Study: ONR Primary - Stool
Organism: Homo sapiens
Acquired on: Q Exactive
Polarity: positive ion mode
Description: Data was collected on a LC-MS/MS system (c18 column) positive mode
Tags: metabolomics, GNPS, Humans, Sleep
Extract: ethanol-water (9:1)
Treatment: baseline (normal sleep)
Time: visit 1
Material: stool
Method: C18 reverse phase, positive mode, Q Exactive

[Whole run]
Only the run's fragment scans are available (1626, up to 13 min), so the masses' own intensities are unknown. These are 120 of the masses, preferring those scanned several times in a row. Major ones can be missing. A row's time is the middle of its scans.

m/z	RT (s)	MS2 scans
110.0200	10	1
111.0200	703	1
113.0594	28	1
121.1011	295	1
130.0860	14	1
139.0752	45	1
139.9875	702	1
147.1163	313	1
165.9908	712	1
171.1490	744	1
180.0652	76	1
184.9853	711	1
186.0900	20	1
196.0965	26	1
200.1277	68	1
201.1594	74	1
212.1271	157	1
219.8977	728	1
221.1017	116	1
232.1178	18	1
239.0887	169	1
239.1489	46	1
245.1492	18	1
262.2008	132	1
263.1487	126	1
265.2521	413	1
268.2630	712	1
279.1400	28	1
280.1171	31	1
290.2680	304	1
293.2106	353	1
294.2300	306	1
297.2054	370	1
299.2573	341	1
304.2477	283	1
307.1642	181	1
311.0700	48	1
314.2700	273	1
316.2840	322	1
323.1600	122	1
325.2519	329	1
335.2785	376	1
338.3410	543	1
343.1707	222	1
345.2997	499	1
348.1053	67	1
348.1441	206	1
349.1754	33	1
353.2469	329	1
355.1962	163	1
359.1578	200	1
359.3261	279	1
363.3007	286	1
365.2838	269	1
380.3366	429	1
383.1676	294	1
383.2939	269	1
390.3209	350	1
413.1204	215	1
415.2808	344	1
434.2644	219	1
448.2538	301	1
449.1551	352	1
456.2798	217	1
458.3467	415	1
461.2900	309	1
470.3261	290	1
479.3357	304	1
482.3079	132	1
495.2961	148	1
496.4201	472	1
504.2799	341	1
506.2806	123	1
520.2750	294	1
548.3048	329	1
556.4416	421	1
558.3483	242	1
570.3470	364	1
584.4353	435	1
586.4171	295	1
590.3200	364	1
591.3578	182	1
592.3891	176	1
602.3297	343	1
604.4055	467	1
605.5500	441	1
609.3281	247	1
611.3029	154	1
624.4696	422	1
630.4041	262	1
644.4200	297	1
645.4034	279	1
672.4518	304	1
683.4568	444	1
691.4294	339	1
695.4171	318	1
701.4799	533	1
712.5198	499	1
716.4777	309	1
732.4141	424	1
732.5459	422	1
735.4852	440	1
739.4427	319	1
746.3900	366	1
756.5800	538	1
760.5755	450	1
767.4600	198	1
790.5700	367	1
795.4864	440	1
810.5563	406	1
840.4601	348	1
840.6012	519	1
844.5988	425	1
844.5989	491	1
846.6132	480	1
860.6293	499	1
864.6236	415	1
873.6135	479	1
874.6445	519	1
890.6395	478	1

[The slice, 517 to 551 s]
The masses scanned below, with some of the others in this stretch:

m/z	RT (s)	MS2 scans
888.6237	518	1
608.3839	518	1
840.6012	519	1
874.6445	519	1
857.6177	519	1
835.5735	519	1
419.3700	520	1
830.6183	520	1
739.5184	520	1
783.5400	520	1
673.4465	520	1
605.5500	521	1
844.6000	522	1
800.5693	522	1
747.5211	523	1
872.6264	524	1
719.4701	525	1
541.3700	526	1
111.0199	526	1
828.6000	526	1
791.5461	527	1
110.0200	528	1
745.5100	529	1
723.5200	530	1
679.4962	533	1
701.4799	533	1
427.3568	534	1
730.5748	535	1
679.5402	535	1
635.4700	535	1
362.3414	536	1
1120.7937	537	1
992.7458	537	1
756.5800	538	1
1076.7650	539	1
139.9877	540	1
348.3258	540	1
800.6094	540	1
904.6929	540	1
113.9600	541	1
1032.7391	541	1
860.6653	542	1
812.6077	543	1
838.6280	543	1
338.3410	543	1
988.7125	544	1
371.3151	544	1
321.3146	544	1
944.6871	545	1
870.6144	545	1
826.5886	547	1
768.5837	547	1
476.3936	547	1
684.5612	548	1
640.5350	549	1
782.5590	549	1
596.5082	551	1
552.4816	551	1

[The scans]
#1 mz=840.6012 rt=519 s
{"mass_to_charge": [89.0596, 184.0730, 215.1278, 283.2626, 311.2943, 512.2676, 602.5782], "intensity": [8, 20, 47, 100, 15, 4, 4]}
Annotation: Ion C43H86NO14+, likely [M+NH4]+ of C43H82O14; structure open. Estimated probability 0.80.
Chance of each structure for C43H82O14 [M+NH4]+: 0.17 CCCCCCCCCCCCCCCC(=O)OCCOCCOCCOCCOCCOCCOCCOCCOCCOC(=O)CCCCCCCC(=O)O (in silico); 0.83 something else
Peak assignments: 89.0596 C4H9O2+; 215.1278 C11H19O4+; 283.2626 C18H35O2+; 311.2943 C20H39O2+

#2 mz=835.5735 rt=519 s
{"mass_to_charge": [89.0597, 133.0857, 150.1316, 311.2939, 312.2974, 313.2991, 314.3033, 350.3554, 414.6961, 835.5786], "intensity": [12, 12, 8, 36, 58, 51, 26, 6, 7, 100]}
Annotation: Composition C42H84NaO14+; not identified further. This ion alone may not settle the call.

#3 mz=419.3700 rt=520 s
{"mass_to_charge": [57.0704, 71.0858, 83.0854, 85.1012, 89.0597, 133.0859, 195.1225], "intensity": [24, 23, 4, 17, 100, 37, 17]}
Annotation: Fragments with one fitting formula: 89.0597 C4H9O2+, 85.1012 C6H13+, 71.0858 C5H11+, 57.0704 C4H9+.

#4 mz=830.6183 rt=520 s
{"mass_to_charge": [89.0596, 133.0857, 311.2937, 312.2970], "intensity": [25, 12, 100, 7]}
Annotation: Likely CCCCCCCCCCCCCCCCCC(=O)OCCOCCOCCOCCOCCOCCOCCOCCOCCOCCOCCOCCO or a close isomer (C42H84O14, [M+NH4]+). Estimated probability 0.73.
Peak assignments: 89.0596 C4H9O2+; 311.2937 C20H39O2+

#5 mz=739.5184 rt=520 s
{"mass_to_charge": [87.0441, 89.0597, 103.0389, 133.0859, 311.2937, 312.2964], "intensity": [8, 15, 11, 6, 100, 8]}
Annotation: Likely CCCCCCCCCCCCCCCCCC(=O)OCCOCCOCCOCCOCCOCCOCCOCCOCCOCC(=O)O or a close isomer (C38H74O13, [M+H]+). Estimated probability 0.74. Likely class: Carboxylic acids and derivatives.
Peak assignments: 87.0441 C4H7O2+; 89.0597 C4H9O2+; 103.0389 C4H7O3+; 311.2937 C20H39O2+

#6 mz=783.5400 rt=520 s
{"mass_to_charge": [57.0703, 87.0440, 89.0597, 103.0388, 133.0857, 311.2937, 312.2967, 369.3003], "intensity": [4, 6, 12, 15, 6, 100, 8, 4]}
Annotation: Fragments with one fitting formula: 103.0388 C4H7O3+, 89.0597 C4H9O2+, 87.0440 C4H7O2+.

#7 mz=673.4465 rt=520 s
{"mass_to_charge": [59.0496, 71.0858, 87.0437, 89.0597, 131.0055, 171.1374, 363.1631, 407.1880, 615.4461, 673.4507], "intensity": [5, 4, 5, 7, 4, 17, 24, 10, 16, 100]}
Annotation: Fragments with one fitting formula: 89.0597 C4H9O2+, 87.0437 C4H7O2+, 71.0858 C5H11+, 59.0496 C3H7O+.

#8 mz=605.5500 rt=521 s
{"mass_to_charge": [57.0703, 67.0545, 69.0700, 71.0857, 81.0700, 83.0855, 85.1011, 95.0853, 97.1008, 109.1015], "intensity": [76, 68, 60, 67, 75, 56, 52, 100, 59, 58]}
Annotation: Ion C39H73O4+, likely [M+H-H2O]+ of C39H74O5; structure open. Estimated probability 0.94.
Peak assignments: 57.0703 C4H9+; 67.0545 C5H7+; 69.0700 C5H9+; 71.0857 C5H11+; 81.0700 C6H9+; 83.0855 C6H11+; 85.1011 C6H13+; 95.0853 C7H11+; 97.1008 C7H13+; 109.1015 C8H13+

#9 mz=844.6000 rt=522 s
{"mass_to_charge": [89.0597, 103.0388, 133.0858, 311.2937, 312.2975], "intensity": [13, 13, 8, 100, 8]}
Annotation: [M+NH4]+ of C42H82O15; a weak lead is CCCCCCCCCCCCCCCCCC(=O)OCCOCCOCCOCCOCCOCCOCCOCCOCCOCCOCCOCC(=O)O or something close to it. Estimated probability 0.69. Likely class: Carboxylic acids and derivatives.
Peak assignments: 89.0597 C4H9O2+; 103.0388 C4H7O3+; 311.2937 C20H39O2+

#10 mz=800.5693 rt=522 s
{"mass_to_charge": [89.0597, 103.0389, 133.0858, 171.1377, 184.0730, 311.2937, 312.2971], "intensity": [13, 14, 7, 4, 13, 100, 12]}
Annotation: Likely CCCCCCCCCCCCCCCCCC(=O)OCCOCCOCCOCCOCCOCCOCCOCCOCCOCCOCC(=O)O or a close isomer (C40H78O14, [M+NH4]+). Estimated probability 0.74. Likely class: Carboxylic acids and derivatives.
Peak assignments: 89.0597 C4H9O2+; 103.0389 C4H7O3+; 171.1377 C10H19O2+; 311.2937 C20H39O2+

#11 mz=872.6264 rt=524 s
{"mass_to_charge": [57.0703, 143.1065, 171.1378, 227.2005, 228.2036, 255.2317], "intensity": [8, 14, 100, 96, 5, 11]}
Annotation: Likely CCCCCCCCCCCC(=O)OCCOCCOCCOCCOCCOCCOCCOCCOCCOCCOCCOCCOC(=O)CCCCCCC or a close isomer (C44H86O15, [M+NH4]+). Estimated probability 0.74.
Peak assignments: 57.0703 C4H9+; 143.1065 C8H15O2+; 171.1378 C10H19O2+; 227.2005 C14H27O2+; 255.2317 C16H31O2+

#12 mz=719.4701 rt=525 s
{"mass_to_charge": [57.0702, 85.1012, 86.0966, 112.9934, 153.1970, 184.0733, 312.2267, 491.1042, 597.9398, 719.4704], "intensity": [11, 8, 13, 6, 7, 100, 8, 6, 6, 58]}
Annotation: Fragments with one fitting formula: 86.0966 C5H12N+, 85.1012 C6H13+, 57.0702 C4H9+.

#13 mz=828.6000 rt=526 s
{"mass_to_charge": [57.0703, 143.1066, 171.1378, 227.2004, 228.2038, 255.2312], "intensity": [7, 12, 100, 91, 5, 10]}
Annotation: Likely CCCCCCCCCCCC(=O)OCCOCCOCCOCCOCCOCCOCCOCCOCCOCCOCCOC(=O)CCCCCCC or a close isomer (C42H82O14, [M+NH4]+). Estimated probability 0.74. Likely class: Glycerolipids.
Peak assignments: 57.0703 C4H9+; 143.1066 C8H15O2+; 171.1378 C10H19O2+; 227.2004 C14H27O2+; 255.2312 C16H31O2+

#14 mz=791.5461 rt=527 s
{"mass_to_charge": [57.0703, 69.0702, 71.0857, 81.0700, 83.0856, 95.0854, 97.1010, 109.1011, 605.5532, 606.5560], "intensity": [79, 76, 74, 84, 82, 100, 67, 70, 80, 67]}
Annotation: Fragments with one fitting formula: 109.1011 C8H13+, 97.1010 C7H13+, 95.0854 C7H11+, 83.0856 C6H11+, 81.0700 C6H9+, 71.0857 C5H11+, 69.0702 C5H9+, 57.0703 C4H9+.

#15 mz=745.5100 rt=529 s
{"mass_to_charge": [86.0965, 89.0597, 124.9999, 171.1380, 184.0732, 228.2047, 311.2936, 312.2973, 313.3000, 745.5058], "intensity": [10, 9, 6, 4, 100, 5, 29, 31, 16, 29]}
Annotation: Fragments with one fitting formula: 89.0597 C4H9O2+, 86.0965 C5H12N+.

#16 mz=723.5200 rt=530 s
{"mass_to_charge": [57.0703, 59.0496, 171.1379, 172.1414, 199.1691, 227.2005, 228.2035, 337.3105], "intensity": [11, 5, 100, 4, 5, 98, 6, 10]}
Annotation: Fragments with one fitting formula: 171.1379 C10H19O2+, 59.0496 C3H7O+, 57.0703 C4H9+. Candidate ion formulas, none certain: C45H71O7+, score 0.12.

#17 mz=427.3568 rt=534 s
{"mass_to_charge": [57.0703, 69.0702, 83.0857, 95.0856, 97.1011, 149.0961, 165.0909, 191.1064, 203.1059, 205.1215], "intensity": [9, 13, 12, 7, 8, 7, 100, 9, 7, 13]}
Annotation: Composition C29H47O2+; not identified further. Estimated probability 0.99. Likely class: Prenol lipids.
Peak assignments: 57.0703 C4H9+; 69.0702 C5H9+; 83.0857 C6H11+; 95.0856 C7H11+; 97.1011 C7H13+; 149.0961 C10H13O+; 165.0909 C10H13O2+; 191.1064 C12H15O2+; 203.1059 C13H15O2+; 205.1215 C13H17O2+

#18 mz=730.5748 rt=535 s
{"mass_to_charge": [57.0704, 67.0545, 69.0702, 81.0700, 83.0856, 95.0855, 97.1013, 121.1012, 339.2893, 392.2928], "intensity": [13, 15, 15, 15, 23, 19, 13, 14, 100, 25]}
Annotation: Composition C41H81NO7P+; not identified further. Estimated probability 1.00. Likely class: Glycerophospholipids.
Peak assignments: 57.0704 C4H9+; 67.0545 C5H7+; 69.0702 C5H9+; 81.0700 C6H9+; 83.0856 C6H11+; 95.0855 C7H11+; 97.1013 C7H13+; 121.1012 C9H13+; 339.2893 C21H39O3+; 392.2928 C20H43NO4P+

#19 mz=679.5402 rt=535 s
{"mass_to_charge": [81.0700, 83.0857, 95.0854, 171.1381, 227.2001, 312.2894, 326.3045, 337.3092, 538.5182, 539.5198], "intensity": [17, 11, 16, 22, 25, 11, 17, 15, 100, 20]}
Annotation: Best ion formula, uncertain: C36H76N2O7P+. A better scan would help confirm this. Estimated probability 0.64.
Peak assignments: 81.0700 C6H9+; 83.0857 C6H11+; 95.0854 C7H11+; 171.1381 C10H19O2+; 227.2001 C14H27O2+; 312.2894 C19H38NO2+; 326.3045 C20H40NO2+; 337.3092 C22H41O2+; 538.5182 C34H68NO3+

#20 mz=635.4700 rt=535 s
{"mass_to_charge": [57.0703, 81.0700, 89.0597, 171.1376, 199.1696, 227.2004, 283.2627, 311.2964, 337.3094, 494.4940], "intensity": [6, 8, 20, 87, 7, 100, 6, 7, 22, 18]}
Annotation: Best ion formula, uncertain: C34H67O10+. Estimated probability 0.61.
Chance of each structure for C34H66O10 [M+H]+: 0.44 CCCCCCCCCCCC(=O)OCCOCCOCCOCCOCCOCCOCCOC(=O)CCCCCCC; 0.56 something else
Peak assignments: 57.0703 C4H9+; 81.0700 C6H9+; 171.1376 C10H19O2+; 199.1696 C12H23O2+; 227.2004 C14H27O2+; 283.2627 C18H35O2+; 337.3094 C22H41O2+

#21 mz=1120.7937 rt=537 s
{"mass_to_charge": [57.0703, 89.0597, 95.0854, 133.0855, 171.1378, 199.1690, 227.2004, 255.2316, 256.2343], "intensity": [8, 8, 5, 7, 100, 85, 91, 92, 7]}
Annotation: Fragments with one fitting formula: 171.1378 C10H19O2+, 89.0597 C4H9O2+, 57.0703 C4H9+.

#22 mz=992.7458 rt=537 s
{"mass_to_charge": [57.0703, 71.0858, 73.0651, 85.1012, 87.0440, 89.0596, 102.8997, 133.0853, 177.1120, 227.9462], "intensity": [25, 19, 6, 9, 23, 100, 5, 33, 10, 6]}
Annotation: [M+NH4]+ of C50H102O17; a weak lead is CCCCCCCCCCCCCCCCCCOCCOCCOCCOCCOCCOCCOCCOCCOCCOCCOCCOCCOCCOCCOCCOCCO or something close to it. Estimated probability 0.52.
Chance of each structure for C50H102O17 [M+NH4]+: 0.40 CCCCCCCCCCCCCCCCCCOCCOCCOCCOCCOCCOCCOCCOCCOCCOCCOCCOCCOCCOCCOCCOCCO; 0.07 CC(C)CCCCCCCCCCCCCCCOCCOCCOCCOCCOCCOCCOCCOCCOCCOCCOCCOCCOCCOCCOCCOCCO; 0.53 something else
Peak assignments: 57.0703 C4H9+; 71.0858 C5H11+; 73.0651 C4H9O+; 85.1012 C6H13+; 87.0440 C4H7O2+; 89.0596 C4H9O2+; 177.1120 C8H17O4+

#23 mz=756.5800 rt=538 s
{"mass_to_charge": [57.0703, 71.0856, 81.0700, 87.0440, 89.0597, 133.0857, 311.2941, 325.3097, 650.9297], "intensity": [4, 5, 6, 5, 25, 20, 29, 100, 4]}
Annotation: Fragments with one fitting formula: 89.0597 C4H9O2+, 81.0700 C6H9+, 71.0856 C5H11+.

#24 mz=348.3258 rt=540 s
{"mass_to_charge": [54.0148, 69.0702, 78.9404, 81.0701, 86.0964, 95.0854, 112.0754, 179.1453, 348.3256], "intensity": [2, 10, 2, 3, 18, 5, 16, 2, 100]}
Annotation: Composition C23H42NO+; not identified further. Estimated probability 1.00. Likely class: Piperidines.
Peak assignments: 69.0702 C5H9+; 81.0701 C6H9+; 86.0964 C5H12N+; 95.0854 C7H11+; 112.0754 C6H10NO+; 348.3256 C23H42NO+ (precursor)

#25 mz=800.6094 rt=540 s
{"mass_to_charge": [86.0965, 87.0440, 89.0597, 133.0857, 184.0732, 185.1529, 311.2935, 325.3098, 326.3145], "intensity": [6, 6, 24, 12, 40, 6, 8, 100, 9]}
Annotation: Fragments with one fitting formula: 89.0597 C4H9O2+, 87.0440 C4H7O2+, 86.0965 C5H12N+.

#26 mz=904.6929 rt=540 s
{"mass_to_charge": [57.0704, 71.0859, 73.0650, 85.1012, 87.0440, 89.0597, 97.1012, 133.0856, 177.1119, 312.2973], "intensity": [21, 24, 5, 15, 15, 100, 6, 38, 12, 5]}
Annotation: Ion C46H98NO15+, likely [M+NH4]+ of C46H94O15; structure open. Estimated probability 0.93.
Chance of each structure for C46H94O15 [M+NH4]+: 0.49 CCCCCCCCCCCCCCCCCCOCCOCCOCCOCCOCCOCCOCCOCCOCCOCCOCCOCCOCCOCCO; 0.51 something else
Peak assignments: 57.0704 C4H9+; 71.0859 C5H11+; 73.0650 C4H9O+; 85.1012 C6H13+; 87.0440 C4H7O2+; 89.0597 C4H9O2+; 97.1012 C7H13+; 177.1119 C8H17O4+

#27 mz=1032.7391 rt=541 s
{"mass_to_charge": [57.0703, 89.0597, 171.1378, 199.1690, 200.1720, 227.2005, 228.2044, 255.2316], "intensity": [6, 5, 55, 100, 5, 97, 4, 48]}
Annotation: Fragments with one fitting formula: 171.1378 C10H19O2+, 89.0597 C4H9O2+, 57.0703 C4H9+.

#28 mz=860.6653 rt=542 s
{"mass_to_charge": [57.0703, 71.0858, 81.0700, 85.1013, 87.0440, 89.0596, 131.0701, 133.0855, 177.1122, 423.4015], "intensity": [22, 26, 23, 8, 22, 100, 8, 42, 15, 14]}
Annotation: Best ion formula, uncertain: C44H94NO14+. Estimated probability 0.67.
Chance of each structure for C44H90O14 [M+NH4]+: 0.29 CCCCCCCCCCCCCCCCCCOCCOCCOCCOCCOCCOCCOCCOCCOCCOCCOCCOCCOCCO; 0.71 something else
Peak assignments: 57.0703 C4H9+; 71.0858 C5H11+; 81.0700 C6H9+; 85.1013 C6H13+; 87.0440 C4H7O2+; 89.0596 C4H9O2+; 131.0701 C6H11O3+; 177.1122 C8H17O4+

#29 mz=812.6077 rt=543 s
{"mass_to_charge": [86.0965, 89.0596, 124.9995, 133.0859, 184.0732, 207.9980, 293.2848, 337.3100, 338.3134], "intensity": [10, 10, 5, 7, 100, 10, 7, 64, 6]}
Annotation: Fragments with one fitting formula: 89.0596 C4H9O2+, 86.0965 C5H12N+.

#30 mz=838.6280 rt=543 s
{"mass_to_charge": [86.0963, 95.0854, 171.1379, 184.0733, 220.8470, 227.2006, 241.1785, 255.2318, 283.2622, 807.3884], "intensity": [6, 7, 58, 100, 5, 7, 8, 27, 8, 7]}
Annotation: Lipid: PC 40:4 (C48H88NO8P, [M+H]+).
Peak assignments: 86.0963 C5H12N+; 95.0854 C7H11+; 171.1379 C10H19O2+; 184.0733 C5H15NO4P+; 227.2006 C14H27O2+; 255.2318 C16H31O2+; 283.2622 C18H35O2+

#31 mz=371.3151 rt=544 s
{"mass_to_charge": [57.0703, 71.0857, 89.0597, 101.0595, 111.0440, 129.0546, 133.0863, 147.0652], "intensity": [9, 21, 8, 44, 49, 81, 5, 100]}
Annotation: C22H42O4, seen as [M+H]+. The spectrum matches Di(2-ethylhexyl) adipate, CCCCC(CC)COC(=O)CCCCC(=O)OCC(CC)CCCC (MSI level 2).
Peak assignments: 57.0703 C4H9+ (*CCCC); 71.0857 C5H11+; 101.0595 C5H9O2+; 111.0440 C6H7O2+; 129.0546 C6H9O3+; 147.0652 C6H11O4+

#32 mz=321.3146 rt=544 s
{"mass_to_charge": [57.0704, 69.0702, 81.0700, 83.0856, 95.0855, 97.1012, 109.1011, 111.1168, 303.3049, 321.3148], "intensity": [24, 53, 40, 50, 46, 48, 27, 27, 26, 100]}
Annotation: Composition C22H41O+; not identified further. Estimated probability 1.00. Likely class: Fatty Acyls.
Peak assignments: 57.0704 C4H9+; 69.0702 C5H9+; 81.0700 C6H9+; 83.0856 C6H11+; 95.0855 C7H11+; 97.1012 C7H13+; 109.1011 C8H13+; 111.1168 C8H15+; 303.3049 C22H39+ (H2O lost); 321.3148 C22H41O+ (precursor)

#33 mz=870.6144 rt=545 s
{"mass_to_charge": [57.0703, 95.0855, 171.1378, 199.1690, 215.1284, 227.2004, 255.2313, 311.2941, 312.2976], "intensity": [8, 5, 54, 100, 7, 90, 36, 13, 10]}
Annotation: Fragments with one fitting formula: 171.1378 C10H19O2+, 95.0855 C7H11+, 57.0703 C4H9+.

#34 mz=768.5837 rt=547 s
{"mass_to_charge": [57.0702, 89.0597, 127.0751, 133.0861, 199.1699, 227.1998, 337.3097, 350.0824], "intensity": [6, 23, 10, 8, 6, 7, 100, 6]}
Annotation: Best ion formula, uncertain: C40H82NO12+. A better scan would help confirm this. Estimated probability 0.53.
Chance of each structure for C40H78O12 [M+NH4]+: 0.20 CCCCCCCCCCCC(=O)OCCOCCOCCOCCOCCOCCOCCOCCOCCOC(=O)CCCCCCCCC; 0.04 CCCCCCCCCCCCCC(=O)OCCOCCOCCOCCOCCOCCOCCOCCOCCOC(=O)CCCCCCC (in silico); 0.76 something else
Peak assignments: 57.0702 C4H9+; 89.0597 C4H9O2+; 127.0751 C7H11O2+; 199.1699 C12H23O2+; 227.1998 C14H27O2+; 337.3097 C22H41O2+

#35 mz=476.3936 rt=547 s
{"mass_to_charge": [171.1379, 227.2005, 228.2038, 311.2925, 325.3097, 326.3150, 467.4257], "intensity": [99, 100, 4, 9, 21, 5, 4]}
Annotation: [M+NH4]+ of C26H50O6; a weak lead is 2-[2-(2-octanoyloxyethoxy)ethoxy]ethyl dodecanoate, CCCCCCCCCCCC(=O)OCCOCCOCCOC(=O)CCCCCCC or something close to it. Estimated probability 0.54. Likely class: Fatty Acyls.
Peak assignments: 171.1379 C10H19O2+; 227.2005 C14H27O2+; 325.3097 C21H41O2+

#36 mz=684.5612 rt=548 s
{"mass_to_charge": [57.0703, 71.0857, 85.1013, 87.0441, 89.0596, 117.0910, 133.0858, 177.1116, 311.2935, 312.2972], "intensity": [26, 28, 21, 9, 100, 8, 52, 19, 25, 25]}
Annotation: [M+NH4]+ of C36H74O10; a weak lead is CCCCCCCCCCCCCCCCCCOCCOCCOCCOCCOCCOCCOCCOCCOCCO or something close to it. Estimated probability 0.53. Likely class: Organooxygen compounds.
Peak assignments: 57.0703 C4H9+; 71.0857 C5H11+; 85.1013 C6H13+; 87.0441 C4H7O2+; 117.0910 C6H13O2+; 311.2935 C20H39O2+

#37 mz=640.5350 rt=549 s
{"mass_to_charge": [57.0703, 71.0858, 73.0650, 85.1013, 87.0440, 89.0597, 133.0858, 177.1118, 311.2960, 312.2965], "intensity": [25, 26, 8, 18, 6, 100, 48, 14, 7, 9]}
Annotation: [M+NH4]+ of C34H70O9; a weak lead is CCCCCCCCCCCCCCCCCCOCCOCCOCCOCCOCCOCCOCCOCCO or something close to it. Estimated probability 0.62.
Peak assignments: 57.0703 C4H9+; 71.0858 C5H11+; 73.0650 C4H9O+; 85.1013 C6H13+; 87.0440 C4H7O2+

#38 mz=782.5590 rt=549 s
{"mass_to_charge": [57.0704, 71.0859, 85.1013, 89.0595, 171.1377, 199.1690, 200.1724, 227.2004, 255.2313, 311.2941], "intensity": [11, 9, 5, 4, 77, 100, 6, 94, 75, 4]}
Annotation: Fragments with one fitting formula: 171.1377 C10H19O2+, 71.0859 C5H11+, 57.0704 C4H9+.

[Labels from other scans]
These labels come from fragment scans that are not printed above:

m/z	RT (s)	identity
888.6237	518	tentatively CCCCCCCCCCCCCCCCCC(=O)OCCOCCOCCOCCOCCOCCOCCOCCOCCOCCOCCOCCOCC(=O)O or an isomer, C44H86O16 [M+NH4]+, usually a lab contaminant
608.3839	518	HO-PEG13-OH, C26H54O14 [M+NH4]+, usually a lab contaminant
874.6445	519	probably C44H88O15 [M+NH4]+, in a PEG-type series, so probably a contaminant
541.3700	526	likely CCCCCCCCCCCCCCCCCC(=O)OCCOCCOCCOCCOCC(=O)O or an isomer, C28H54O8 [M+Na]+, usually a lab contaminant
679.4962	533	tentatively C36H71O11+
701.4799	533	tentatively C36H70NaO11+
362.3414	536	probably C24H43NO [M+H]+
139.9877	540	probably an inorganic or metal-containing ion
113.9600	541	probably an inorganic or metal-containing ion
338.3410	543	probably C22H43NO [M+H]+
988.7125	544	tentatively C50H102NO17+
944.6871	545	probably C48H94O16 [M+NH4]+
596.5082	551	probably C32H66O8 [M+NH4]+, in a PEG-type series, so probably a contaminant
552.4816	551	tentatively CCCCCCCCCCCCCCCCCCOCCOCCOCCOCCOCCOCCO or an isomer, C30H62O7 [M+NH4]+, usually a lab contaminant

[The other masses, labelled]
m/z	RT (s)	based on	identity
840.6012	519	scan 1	probably C43H82O14 [M+NH4]+
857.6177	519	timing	probably [M+H]+ of the molecule that gives 874.6445 (C44H88O15), in a PEG-type series, so probably a contaminant
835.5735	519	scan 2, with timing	probably [M+Na]+ of the molecule that gives 830.6183 (C42H84O14), usually a lab contaminant
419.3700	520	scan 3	unassigned
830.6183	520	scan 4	likely CCCCCCCCCCCCCCCCCC(=O)OCCOCCOCCOCCOCCOCCOCCOCCOCCOCCOCCOCCO or an isomer, C42H84O14 [M+NH4]+, usually a lab contaminant
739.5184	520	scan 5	likely CCCCCCCCCCCCCCCCCC(=O)OCCOCCOCCOCCOCCOCCOCCOCCOCCOCC(=O)O or an isomer, C38H74O13 [M+H]+, usually a lab contaminant
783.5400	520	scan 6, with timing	probably [M+H]+ of the molecule that gives 800.5693 (C40H78O14), usually a lab contaminant
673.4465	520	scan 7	unassigned
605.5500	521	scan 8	probably C39H74O5 [M+H-H2O]+
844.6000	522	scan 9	tentatively CCCCCCCCCCCCCCCCCC(=O)OCCOCCOCCOCCOCCOCCOCCOCCOCCOCCOCCOCC(=O)O or an isomer, C42H82O15 [M+NH4]+, usually a lab contaminant
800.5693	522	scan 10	likely CCCCCCCCCCCCCCCCCC(=O)OCCOCCOCCOCCOCCOCCOCCOCCOCCOCCOCC(=O)O or an isomer, C40H78O14 [M+NH4]+, usually a lab contaminant
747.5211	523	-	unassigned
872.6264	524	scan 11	likely CCCCCCCCCCCC(=O)OCCOCCOCCOCCOCCOCCOCCOCCOCCOCCOCCOCCOC(=O)CCCCCCC or an isomer, C44H86O15 [M+NH4]+, usually a lab contaminant
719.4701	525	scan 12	unassigned
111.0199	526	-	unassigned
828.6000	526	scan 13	likely CCCCCCCCCCCC(=O)OCCOCCOCCOCCOCCOCCOCCOCCOCCOCCOCCOC(=O)CCCCCCC or an isomer, C42H82O14 [M+NH4]+, usually a lab contaminant
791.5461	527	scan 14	unassigned
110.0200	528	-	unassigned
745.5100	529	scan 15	unassigned
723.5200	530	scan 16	unassigned
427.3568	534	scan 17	C29H47O2+
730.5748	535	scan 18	C41H81NO7P+
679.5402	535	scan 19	tentatively C36H76N2O7P+
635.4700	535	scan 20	tentatively C34H67O10+
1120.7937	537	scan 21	unassigned
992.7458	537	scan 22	tentatively CCCCCCCCCCCCCCCCCCOCCOCCOCCOCCOCCOCCOCCOCCOCCOCCOCCOCCOCCOCCOCCOCCO or an isomer, C50H102O17 [M+NH4]+, usually a lab contaminant
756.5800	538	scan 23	unassigned
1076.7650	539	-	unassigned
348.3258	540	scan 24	C23H42NO+
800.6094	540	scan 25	unassigned
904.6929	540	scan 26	probably C46H94O15 [M+NH4]+
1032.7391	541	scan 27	unassigned
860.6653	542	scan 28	tentatively C44H94NO14+
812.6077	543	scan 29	unassigned
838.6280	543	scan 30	PC 40:4, C48H88NO8P [M+H]+
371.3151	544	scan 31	putatively Di(2-ethylhexyl) adipate, C22H42O4 [M+H]+, usually a lab contaminant
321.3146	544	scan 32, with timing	probably [M+H-NH3]+ of the molecule that gives 338.3410 (C22H43NO)
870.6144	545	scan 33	unassigned
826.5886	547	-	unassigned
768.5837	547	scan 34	tentatively C40H82NO12+
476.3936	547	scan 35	tentatively 2-[2-(2-octanoyloxyethoxy)ethoxy]ethyl dodecanoate or an isomer, C26H50O6 [M+NH4]+, usually a lab contaminant
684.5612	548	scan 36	tentatively CCCCCCCCCCCCCCCCCCOCCOCCOCCOCCOCCOCCOCCOCCOCCO or an isomer, C36H74O10 [M+NH4]+, usually a lab contaminant
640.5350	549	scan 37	tentatively CCCCCCCCCCCCCCCCCCOCCOCCOCCOCCOCCOCCOCCOCCO or an isomer, C34H70O9 [M+NH4]+, usually a lab contaminant
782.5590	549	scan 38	unassigned

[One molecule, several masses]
- At 519 s, 2 masses probably come from one molecule, C44H88O15, in a PEG-type series, so probably a contaminant: 874.6445 [M+NH4]+ and 857.6177 [M+H]+.
- At 520 s, 2 masses probably come from one molecule, likely CCCCCCCCCCCCCCCCCC(=O)OCCOCCOCCOCCOCCOCCOCCOCCOCCOCCOCCOCCO or an isomer (C42H84O14), usually a lab contaminant: 830.6183 [M+NH4]+ and 835.5735 [M+Na]+.
- At 522 s, 2 masses probably come from one molecule, likely CCCCCCCCCCCCCCCCCC(=O)OCCOCCOCCOCCOCCOCCOCCOCCOCCOCCOCC(=O)O or an isomer (C40H78O14), usually a lab contaminant: 800.5693 [M+NH4]+ and 783.5400 [M+H]+.
- At 543 s, 2 masses probably come from one molecule, C22H43NO: 338.3410 [M+H]+ and 321.3146 [M+H-NH3]+.